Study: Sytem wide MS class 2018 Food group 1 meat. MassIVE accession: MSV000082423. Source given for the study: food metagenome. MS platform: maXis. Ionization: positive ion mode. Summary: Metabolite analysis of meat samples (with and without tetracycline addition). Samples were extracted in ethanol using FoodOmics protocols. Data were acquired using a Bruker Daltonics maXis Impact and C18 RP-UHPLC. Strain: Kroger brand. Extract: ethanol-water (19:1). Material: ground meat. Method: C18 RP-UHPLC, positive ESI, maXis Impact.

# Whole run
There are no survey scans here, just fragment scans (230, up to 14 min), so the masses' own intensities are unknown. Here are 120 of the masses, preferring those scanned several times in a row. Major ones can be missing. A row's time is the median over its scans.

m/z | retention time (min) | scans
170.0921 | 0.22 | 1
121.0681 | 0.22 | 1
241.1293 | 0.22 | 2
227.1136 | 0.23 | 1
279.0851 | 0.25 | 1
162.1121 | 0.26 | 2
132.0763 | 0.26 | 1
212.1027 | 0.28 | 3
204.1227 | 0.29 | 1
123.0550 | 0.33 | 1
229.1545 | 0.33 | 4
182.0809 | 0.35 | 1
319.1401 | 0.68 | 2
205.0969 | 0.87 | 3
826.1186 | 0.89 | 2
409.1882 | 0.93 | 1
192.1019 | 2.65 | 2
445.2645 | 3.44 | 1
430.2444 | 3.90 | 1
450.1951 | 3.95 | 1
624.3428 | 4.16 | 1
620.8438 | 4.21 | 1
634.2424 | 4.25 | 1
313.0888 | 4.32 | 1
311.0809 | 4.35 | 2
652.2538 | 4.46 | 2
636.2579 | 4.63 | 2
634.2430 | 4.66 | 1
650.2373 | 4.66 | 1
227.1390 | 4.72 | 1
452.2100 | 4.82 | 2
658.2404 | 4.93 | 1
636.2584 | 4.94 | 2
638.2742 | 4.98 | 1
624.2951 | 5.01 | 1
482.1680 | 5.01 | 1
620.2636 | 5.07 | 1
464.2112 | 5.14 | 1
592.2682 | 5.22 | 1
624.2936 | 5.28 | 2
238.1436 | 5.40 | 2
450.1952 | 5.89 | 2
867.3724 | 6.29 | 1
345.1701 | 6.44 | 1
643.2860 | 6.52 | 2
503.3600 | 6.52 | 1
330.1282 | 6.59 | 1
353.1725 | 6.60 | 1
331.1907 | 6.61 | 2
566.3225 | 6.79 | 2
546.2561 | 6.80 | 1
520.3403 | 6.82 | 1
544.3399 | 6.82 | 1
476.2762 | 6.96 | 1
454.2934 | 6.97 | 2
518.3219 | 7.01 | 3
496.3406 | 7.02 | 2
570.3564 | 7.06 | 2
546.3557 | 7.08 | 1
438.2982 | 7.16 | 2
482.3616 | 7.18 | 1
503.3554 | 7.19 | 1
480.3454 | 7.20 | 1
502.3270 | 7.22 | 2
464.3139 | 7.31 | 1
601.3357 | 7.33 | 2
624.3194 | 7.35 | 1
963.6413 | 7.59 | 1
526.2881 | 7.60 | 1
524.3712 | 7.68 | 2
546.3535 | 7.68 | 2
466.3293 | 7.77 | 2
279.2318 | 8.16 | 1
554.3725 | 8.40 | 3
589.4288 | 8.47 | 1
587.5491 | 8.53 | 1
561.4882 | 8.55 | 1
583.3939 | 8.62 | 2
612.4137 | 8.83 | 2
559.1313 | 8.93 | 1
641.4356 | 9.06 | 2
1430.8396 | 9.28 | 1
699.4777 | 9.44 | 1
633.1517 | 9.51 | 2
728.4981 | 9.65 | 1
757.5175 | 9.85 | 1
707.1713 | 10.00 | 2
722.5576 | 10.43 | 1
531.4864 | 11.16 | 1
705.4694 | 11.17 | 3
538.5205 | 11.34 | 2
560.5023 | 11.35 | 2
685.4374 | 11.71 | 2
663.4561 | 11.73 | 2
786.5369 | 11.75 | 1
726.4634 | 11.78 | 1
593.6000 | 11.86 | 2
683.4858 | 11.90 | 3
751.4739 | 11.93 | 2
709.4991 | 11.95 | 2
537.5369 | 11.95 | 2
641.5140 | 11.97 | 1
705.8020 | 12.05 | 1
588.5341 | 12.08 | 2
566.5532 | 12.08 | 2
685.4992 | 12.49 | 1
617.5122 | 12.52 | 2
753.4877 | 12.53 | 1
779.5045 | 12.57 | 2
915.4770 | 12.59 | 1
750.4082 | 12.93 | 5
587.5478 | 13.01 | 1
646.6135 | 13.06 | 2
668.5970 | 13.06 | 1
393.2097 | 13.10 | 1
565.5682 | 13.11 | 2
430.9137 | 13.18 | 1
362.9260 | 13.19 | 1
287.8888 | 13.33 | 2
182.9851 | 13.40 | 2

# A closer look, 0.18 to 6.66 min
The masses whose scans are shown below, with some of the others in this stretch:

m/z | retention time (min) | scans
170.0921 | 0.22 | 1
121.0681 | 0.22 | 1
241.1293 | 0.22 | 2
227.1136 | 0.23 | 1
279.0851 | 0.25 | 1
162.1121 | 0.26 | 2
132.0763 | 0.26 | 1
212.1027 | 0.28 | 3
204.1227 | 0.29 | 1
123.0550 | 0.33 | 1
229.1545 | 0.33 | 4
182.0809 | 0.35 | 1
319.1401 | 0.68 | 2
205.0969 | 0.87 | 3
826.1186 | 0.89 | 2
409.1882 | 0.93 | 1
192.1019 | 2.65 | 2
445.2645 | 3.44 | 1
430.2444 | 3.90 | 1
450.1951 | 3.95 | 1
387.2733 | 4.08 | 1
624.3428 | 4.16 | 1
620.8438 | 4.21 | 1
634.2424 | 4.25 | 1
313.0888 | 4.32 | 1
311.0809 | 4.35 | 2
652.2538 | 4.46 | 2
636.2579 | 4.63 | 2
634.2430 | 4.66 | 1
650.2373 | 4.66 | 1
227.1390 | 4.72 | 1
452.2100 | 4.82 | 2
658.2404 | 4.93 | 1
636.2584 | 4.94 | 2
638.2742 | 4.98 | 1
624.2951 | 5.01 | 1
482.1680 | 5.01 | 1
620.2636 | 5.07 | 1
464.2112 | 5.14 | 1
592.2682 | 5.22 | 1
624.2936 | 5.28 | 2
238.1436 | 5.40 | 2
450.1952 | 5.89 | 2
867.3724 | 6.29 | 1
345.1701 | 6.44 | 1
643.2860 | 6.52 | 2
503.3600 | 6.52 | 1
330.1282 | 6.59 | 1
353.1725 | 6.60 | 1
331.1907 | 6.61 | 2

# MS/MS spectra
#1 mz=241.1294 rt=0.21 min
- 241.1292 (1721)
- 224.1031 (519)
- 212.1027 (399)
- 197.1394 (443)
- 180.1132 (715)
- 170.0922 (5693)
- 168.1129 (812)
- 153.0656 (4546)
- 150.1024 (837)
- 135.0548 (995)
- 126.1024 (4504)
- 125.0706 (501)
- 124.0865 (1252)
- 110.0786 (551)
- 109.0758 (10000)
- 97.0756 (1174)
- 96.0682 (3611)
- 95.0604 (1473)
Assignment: [M+H]+, C10H16N4O3, Cn1cncc1CC(NC(=O)CCN)C(=O)O, Anserine [level 2]. Class: Peptidomimetics.

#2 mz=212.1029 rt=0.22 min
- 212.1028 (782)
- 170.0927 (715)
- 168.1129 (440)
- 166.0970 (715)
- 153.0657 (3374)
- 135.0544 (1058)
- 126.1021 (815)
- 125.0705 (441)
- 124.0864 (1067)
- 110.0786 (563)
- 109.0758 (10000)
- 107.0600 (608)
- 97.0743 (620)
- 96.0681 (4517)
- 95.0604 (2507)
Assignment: [M+H]+ of C9H13N3O3, probably N-Acetyl-3-methylhistidine, CC(=O)NC(Cc1cncn1C)C(=O)O. Likely class: Carboxylic acids and derivatives.
Chance of each structure for C9H13N3O3 [M+H]+: N-Acetyl-3-methylhistidine, CC(=O)NC(Cc1cncn1C)C(=O)O, p=0.78; N-Acetyl-1-methyl-histidine, CC(=O)NC(Cc1cn(C)cn1)C(=O)O, p=0.03; not listed, p=0.19

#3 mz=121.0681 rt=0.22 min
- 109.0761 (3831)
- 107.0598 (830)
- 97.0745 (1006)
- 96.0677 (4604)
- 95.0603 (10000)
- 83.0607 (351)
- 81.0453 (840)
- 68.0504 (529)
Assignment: Unknown.

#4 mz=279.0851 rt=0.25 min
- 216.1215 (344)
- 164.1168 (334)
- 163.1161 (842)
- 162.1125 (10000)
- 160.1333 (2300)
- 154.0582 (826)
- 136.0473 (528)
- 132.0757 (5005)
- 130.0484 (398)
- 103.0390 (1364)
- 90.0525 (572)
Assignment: Comes out with scan 1, and the two masses fit one molecule, C10H16N4O3, as [M+H]+ there and [M+K]+ here. The ion is then C10H16KN4O3+.

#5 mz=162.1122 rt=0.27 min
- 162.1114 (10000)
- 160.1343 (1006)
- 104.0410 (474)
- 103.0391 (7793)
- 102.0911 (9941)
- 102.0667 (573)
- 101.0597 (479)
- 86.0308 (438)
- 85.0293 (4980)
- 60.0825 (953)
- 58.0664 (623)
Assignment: Composition C7H16NO3+; not identified further.

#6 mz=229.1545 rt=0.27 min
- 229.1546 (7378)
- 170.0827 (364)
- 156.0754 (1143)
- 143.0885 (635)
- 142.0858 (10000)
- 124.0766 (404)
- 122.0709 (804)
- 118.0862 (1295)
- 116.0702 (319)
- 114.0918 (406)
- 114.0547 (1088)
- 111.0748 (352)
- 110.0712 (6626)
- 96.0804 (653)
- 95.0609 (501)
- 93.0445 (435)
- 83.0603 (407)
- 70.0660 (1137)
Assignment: Peaks explained: 142.0858 C7H12NO2+, 118.0862 C5H12NO2+, 114.0547 C5H8NO2+, 96.0804 C6H10N+. [M]+ of C11H21N2O3, probably Tmap, CC(C(=O)N1CCCC1C(=O)[O-])[N+](C)(C)C.
Chance of each structure for C11H20N2O3 [M]+: Tmap, CC(C(=O)N1CCCC1C(=O)[O-])[N+](C)(C)C, p=0.77; not listed, p=0.23

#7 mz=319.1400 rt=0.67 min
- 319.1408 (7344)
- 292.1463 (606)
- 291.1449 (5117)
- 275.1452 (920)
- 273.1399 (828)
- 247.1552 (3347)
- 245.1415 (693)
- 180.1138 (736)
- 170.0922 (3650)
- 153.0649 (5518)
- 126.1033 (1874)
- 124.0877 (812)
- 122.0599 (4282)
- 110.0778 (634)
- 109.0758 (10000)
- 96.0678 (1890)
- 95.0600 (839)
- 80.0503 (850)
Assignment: Likely formula C15H18N4O4 ([M+H]+, ion C15H19N4O4+). Likely class: Carboxylic acids and derivatives.
Chance of each structure for C15H18N4O4 [M+H]+: Cn1cncc1CC(NC(=O)CCn1cccc1C=O)C(=O)O (in silico), p=0.23; not listed, p=0.77

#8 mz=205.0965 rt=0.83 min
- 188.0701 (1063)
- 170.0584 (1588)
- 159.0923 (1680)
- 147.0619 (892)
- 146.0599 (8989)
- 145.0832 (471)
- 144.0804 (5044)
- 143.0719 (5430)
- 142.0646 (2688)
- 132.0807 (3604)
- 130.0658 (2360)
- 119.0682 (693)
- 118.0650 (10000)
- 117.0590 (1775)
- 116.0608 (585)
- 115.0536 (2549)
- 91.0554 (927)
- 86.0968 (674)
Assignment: Neutral formula C11H12N2O2 ([M+H]+); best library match Tryptophan, SMILES c1(CC(N)C(=O)O)c[nH]c2ccccc12. No standard was run, so an isomer is possible. (Indoles and derivatives)

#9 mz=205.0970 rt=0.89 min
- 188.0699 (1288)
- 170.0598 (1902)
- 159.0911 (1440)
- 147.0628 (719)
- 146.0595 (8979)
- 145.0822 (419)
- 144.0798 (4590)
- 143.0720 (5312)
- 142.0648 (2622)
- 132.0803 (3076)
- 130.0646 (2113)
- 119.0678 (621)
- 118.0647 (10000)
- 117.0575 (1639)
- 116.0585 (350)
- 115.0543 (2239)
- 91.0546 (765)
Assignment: Level 2: Tryptophan | C11H12N2O2 | [M+H]+ | NC(Cc1c[nH]c2ccccc12)C(=O)O. (Indoles and derivatives)

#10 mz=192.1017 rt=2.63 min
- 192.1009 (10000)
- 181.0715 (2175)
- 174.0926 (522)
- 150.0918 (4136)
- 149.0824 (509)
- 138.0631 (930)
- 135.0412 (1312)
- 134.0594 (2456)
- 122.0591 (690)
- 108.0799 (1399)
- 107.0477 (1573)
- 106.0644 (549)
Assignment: Assigned ions: 150.0918 C9H12NO+, 134.0594 C8H8NO+, 122.0591 C7H8NO+, 108.0799 C7H10N+. Composition C11H14NO2+; not identified further. Likely class: Pyridines and derivatives.

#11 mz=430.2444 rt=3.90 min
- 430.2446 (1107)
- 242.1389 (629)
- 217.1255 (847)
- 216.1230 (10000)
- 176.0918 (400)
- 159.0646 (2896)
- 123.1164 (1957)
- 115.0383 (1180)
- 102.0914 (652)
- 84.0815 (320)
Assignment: [M+H]+ of C21H35NO8, probably COC(=O)CCC(=O)OCCN1C(C)(C)CC(OC(=O)CCC(=O)OC)CC1(C)C. Likely class: Carboxylic acids and derivatives.
Chance of each structure for C21H35NO8 [M+H]+: COC(=O)CCC(=O)OCCN1C(C)(C)CC(OC(=O)CCC(=O)OC)CC1(C)C, p=0.78; not listed, p=0.22

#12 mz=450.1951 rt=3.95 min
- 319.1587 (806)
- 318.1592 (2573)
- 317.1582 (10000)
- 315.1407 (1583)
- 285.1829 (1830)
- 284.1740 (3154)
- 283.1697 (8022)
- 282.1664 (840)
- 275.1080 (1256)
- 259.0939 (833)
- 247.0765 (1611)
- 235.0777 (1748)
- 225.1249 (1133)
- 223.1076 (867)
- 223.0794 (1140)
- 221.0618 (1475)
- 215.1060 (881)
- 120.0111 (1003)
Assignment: Peaks explained: 317.1582 C19H25O2S+, 315.1407 C19H23O2S+, 285.1829 C19H25O2+, 283.1697 C19H23O2+, 235.0777 C13H15O2S+, 221.0618 C12H13O2S+. Likely formula C23H31NO6S ([M+H]+, ion C23H32NO6S+).

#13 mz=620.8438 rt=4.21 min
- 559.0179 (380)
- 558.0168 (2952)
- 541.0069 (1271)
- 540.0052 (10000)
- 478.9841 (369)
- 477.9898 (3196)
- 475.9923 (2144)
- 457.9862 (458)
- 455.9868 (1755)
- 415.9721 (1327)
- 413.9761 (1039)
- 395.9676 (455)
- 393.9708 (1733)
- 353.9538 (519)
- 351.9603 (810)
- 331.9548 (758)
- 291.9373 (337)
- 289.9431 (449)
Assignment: Likely inorganic or metal-containing ion.

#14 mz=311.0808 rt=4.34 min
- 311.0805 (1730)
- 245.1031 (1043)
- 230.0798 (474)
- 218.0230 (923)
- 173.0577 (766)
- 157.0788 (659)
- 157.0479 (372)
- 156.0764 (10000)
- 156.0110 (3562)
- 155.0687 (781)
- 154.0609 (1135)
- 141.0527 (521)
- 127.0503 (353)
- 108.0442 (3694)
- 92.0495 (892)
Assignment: Fragments: 156.0764 C6H10N3O2+, 156.0110 C6H6NO2S+, 154.0609 C6H8N3O2+, 108.0442 C6H6NO+. [M+H]+ of C12H14N4O4S, probably Sulfadimethoxine, COc1cc(NS(=O)(=O)c2ccc(N)cc2)nc(OC)n1. Likely class: Benzene and substituted derivatives.
Chance of each structure for C12H14N4O4S [M+H]+: Sulfadimethoxine, COc1cc(NS(=O)(=O)c2ccc(N)cc2)nc(OC)n1, p=0.79; sulphamoprine, COc1cc(OC)nc(NS(=O)(=O)c2ccc(N)cc2)n1, p=0.09; Sulfadoxine, COc1ncnc(NS(=O)(=O)c2ccc(N)cc2)c1OC, p=0.05; not listed, p=0.07

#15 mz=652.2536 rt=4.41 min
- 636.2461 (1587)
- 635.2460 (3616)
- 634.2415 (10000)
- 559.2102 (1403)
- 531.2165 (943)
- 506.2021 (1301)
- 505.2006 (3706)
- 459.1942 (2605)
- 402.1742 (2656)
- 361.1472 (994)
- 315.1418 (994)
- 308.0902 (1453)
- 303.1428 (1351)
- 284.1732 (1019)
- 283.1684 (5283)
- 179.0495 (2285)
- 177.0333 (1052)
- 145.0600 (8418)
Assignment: Neutral losses: H2O to 634.2415. Likely formula C30H41N3O11S ([M+H]+, ion C30H42N3O11S+). Likely class: Carboxylic acids and derivatives.

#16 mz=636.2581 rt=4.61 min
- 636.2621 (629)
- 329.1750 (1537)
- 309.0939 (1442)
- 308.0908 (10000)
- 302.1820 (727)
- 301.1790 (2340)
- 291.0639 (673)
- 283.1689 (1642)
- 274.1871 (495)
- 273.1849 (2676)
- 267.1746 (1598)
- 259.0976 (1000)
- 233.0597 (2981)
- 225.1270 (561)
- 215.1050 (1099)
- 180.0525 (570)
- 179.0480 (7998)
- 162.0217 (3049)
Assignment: Fragment formulas: 301.1790 C19H25O3+, 273.1849 C18H25O2+, 162.0217 C5H8NO3S+. Tentative composition C30H42N3O10S+. Likely class: Carboxylic acids and derivatives.
Chance of each structure for C30H41N3O10S [M+H]+: CC(C)c1cc2c(c(O)c1O)C13CCCC(C)(C)C1C(OC3=O)C2SCC(NC(=O)CCC(N)C(=O)O)C(=O)NCC(=O)O (in silico), p=0.07; CC(C)c1cc2c(c(O)c1O)C13CCCC(C)(C)C1C(SCC(NC(=O)CCC(N)C(=O)O)C(=O)NCC(=O)O)C2OC3=O (in silico), p=0.04; not listed, p=0.89

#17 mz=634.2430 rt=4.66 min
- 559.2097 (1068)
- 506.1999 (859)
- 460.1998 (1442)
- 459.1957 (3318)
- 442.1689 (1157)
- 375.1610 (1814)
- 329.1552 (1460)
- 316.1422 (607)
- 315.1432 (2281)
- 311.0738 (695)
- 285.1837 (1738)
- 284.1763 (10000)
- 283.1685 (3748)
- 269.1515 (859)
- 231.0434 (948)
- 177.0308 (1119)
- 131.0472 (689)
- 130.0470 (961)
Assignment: Neutral losses: C2H5NO2 to 559.2097. Ranked ion formulas (unconfirmed): C24H41N3NaO15+, score 0.09.

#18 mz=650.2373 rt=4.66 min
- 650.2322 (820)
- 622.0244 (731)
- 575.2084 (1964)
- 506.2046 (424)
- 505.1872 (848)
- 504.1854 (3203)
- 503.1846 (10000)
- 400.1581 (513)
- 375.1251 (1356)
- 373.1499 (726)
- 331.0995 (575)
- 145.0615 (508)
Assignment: Ranked ion formulas (unconfirmed): C24H41N3NaO16+, score 0.26.

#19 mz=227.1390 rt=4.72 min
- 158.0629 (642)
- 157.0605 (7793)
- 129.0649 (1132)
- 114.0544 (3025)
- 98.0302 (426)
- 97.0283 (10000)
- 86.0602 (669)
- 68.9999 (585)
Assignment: Tentatively pentobarbital, CCCC(C)C1(CC)C(=O)NC(=O)NC1=O (C11H18N2O3, [M+H]+). Likely class: Azolidines.
Chance of each structure for C11H18N2O3 [M+H]+: pentobarbital, CCCC(C)C1(CC)C(=O)NC(=O)NC1=O, p=0.58; 5-ethyl-5-pentan-3-yl-1,3-diazinane-2,4,6-trione, CCC(CC)C1(CC)C(=O)NC(=O)NC1=O, p=0.06; Amobarbital, CCC1(CCC(C)C)C(=O)N=C(O)NC1=O, p=0.06; 5-ethyl-1-pentan-2-yl-1,3-diazinane-2,4,6-trione, CCCC(C)N1C(=O)NC(=O)C(CC)C1=O, p=0.05; not listed, p=0.25

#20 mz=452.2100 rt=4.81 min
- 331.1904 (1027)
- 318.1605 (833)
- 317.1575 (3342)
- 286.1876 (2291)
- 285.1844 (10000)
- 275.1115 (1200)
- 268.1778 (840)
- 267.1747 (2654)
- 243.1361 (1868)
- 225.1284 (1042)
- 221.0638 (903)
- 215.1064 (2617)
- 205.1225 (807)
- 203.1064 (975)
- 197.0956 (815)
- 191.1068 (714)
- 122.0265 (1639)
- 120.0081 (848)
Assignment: Likely formula C23H33NO6S ([M+H]+, ion C23H34NO6S+). Likely class: Prenol lipids.

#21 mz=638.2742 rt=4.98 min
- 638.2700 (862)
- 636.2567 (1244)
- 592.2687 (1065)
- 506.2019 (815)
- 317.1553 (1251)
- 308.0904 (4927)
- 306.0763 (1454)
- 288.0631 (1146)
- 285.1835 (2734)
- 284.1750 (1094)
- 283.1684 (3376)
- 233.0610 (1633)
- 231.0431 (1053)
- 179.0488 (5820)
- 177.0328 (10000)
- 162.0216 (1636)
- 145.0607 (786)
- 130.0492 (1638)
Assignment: Neutral losses: CH2O2 to 592.2687. Small ions: 145.0607 C5H9N2O3+, 130.0492 C5H8NO3+. Ranked ion formulas (unconfirmed): C26H44N3O15+, score 0.14.

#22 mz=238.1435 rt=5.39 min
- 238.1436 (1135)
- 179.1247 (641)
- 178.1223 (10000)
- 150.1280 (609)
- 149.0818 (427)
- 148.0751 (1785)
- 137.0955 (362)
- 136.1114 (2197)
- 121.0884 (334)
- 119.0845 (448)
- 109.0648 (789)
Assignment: Neutral losses: C2H4O2 to 178.1223. Likely formula C13H19NO3 ([M+H]+, ion C13H20NO3+).

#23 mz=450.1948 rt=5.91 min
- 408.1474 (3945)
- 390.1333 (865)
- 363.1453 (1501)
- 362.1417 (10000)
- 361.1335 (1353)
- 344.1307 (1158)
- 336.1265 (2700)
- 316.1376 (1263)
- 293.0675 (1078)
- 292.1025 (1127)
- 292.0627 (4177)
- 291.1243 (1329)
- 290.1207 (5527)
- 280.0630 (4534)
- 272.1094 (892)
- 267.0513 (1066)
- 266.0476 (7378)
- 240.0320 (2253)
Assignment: Neutral losses: C3H6 to 408.1474. Tentative composition C23H32NO6S+.

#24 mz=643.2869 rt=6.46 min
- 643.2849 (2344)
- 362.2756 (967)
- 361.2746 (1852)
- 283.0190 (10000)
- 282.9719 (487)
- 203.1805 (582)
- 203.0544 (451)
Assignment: Lipid LPI 20:4 (C29H49O12P, [M+Na]+); chains and positions are not fixed.

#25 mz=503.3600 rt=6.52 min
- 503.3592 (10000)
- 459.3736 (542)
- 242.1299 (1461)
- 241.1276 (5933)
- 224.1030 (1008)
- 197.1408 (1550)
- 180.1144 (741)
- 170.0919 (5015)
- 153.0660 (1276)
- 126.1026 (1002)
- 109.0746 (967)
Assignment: Assigned ions: 224.1030 C10H14N3O3+, 170.0919 C7H12N3O2+, 153.0660 C7H9N2O2+. Likely formula C28H46N4O4 ([M+H]+, ion C28H47N4O4+).
Chance of each structure for C28H46N4O4 [M+H]+: CCCCCC=CCC=CCCCCCCCC(=O)NCCC(=O)NC(Cc1cncn1C)C(=O)O (in silico), p=0.22; not listed, p=0.78

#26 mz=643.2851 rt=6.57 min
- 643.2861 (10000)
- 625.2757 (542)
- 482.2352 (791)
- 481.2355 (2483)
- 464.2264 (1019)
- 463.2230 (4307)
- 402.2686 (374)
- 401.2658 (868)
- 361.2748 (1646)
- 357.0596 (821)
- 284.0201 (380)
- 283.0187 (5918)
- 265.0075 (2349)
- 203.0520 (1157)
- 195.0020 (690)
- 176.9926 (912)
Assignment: Neutral losses: C6H12O6 to 463.2230. A weak lead: LPI 20:4, C29H49O12P, [M+Na]+.

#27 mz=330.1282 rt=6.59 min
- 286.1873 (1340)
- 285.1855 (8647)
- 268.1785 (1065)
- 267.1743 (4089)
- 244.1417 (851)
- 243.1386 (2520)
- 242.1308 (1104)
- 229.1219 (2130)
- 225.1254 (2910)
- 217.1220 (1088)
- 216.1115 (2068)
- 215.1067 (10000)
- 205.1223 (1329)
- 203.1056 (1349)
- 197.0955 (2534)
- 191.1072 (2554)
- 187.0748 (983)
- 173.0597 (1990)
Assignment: Probably not a sample metabolite as such: calcium adduct ion, CaC13H26N2O3S+.

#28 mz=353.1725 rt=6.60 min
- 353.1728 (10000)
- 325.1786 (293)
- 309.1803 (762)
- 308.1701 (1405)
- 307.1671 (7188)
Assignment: Neutral losses: CH2O2 to 307.1671. Assigned product ions: 309.1803 C19H26NaO2+, 307.1671 C19H24NaO2+. Likely formula C20H26O4 ([M+Na]+, ion C20H26NaO4+).

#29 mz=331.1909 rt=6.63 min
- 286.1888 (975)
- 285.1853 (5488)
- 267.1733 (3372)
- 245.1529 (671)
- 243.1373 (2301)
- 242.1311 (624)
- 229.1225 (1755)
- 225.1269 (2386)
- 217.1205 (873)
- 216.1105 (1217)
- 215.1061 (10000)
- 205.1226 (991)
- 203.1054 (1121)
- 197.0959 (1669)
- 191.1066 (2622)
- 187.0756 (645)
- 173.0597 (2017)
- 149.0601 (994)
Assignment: Appears at about the same time as scan 28, and the two masses fit one molecule, C20H26O4, as [M+Na]+ there and [M+H]+ here. Peaks explained: 285.1853 C19H25O2+, 215.1061 C14H15O2+. [M+H]+, C20H26O4, CC(C)c1cc2c(c(O)c1O)C13CCCC(C)(C)C1CC2OC3=O, carnosol [level 2]. (Lipids and lipid-like molecules / Prenol lipids)

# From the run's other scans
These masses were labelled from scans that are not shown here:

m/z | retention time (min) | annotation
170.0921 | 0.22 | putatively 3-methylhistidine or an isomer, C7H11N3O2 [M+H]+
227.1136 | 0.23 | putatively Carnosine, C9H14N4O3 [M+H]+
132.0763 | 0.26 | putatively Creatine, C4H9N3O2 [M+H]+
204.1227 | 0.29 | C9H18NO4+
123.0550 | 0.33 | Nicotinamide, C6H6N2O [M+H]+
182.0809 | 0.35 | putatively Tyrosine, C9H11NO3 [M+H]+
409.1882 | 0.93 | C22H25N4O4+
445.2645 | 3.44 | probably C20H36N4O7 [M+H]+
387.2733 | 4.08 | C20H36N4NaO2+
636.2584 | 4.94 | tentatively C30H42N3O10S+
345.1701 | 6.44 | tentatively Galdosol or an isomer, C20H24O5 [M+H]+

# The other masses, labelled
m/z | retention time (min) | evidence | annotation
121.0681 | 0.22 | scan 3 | unknown
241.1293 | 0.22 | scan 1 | putatively Anserine, C10H16N4O3 [M+H]+
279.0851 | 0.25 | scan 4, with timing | probably [M+K]+ of the molecule that gives 241.1293 (putatively Anserine)
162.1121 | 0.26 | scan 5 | C7H16NO3+
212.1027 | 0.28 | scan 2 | likely N-Acetyl-3-methylhistidine, C9H13N3O3 [M+H]+
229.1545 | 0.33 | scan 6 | likely Tmap, C11H21N2O3 [M]+
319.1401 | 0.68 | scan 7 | probably C15H18N4O4 [M+H]+
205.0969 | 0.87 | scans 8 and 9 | putatively Tryptophan, C11H12N2O2 [M+H]+
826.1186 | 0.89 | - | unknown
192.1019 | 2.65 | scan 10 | C11H14NO2+
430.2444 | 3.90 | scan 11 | likely COC(=O)CCC(=O)OCCN1C(C)(C)CC(OC(=O)CCC(=O)OC)CC1(C)C, C21H35NO8 [M+H]+, usually a lab contaminant
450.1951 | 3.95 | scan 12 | probably C23H31NO6S [M+H]+
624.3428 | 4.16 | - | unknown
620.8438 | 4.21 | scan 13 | probably an inorganic or metal-containing ion
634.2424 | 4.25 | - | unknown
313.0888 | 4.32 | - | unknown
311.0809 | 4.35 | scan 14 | likely Sulfadimethoxine, C12H14N4O4S [M+H]+, often an added standard
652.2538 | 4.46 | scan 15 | probably C30H41N3O11S [M+H]+
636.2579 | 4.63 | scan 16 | tentatively C30H42N3O10S+
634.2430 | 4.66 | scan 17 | unknown
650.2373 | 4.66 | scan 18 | unknown
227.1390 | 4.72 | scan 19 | tentatively pentobarbital, C11H18N2O3 [M+H]+
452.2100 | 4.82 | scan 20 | probably C23H33NO6S [M+H]+
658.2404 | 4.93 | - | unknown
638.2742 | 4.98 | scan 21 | unknown
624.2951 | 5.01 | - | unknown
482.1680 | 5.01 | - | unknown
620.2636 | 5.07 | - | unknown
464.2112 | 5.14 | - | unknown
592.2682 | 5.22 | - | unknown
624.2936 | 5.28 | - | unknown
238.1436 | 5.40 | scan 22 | probably C13H19NO3 [M+H]+
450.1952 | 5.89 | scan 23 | tentatively C23H32NO6S+
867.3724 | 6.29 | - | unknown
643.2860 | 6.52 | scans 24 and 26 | LPI 20:4, C29H49O12P [M+Na]+
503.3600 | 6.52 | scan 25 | probably C28H46N4O4 [M+H]+
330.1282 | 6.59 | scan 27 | probably a calcium adduct ion
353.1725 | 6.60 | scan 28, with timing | probably [M+Na]+ of the molecule that gives 331.1907 (putatively carnosol)
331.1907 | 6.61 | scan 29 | putatively carnosol, C20H26O4 [M+H]+

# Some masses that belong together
- At 0.22 min, 2 masses probably come from one molecule, putatively Anserine (C10H16N4O3): 241.1293 [M+H]+ and 279.0851 [M+K]+.
- At 6.61 min, 2 masses probably come from one molecule, putatively carnosol (C20H26O4): 331.1907 [M+H]+ and 353.1725 [M+Na]+.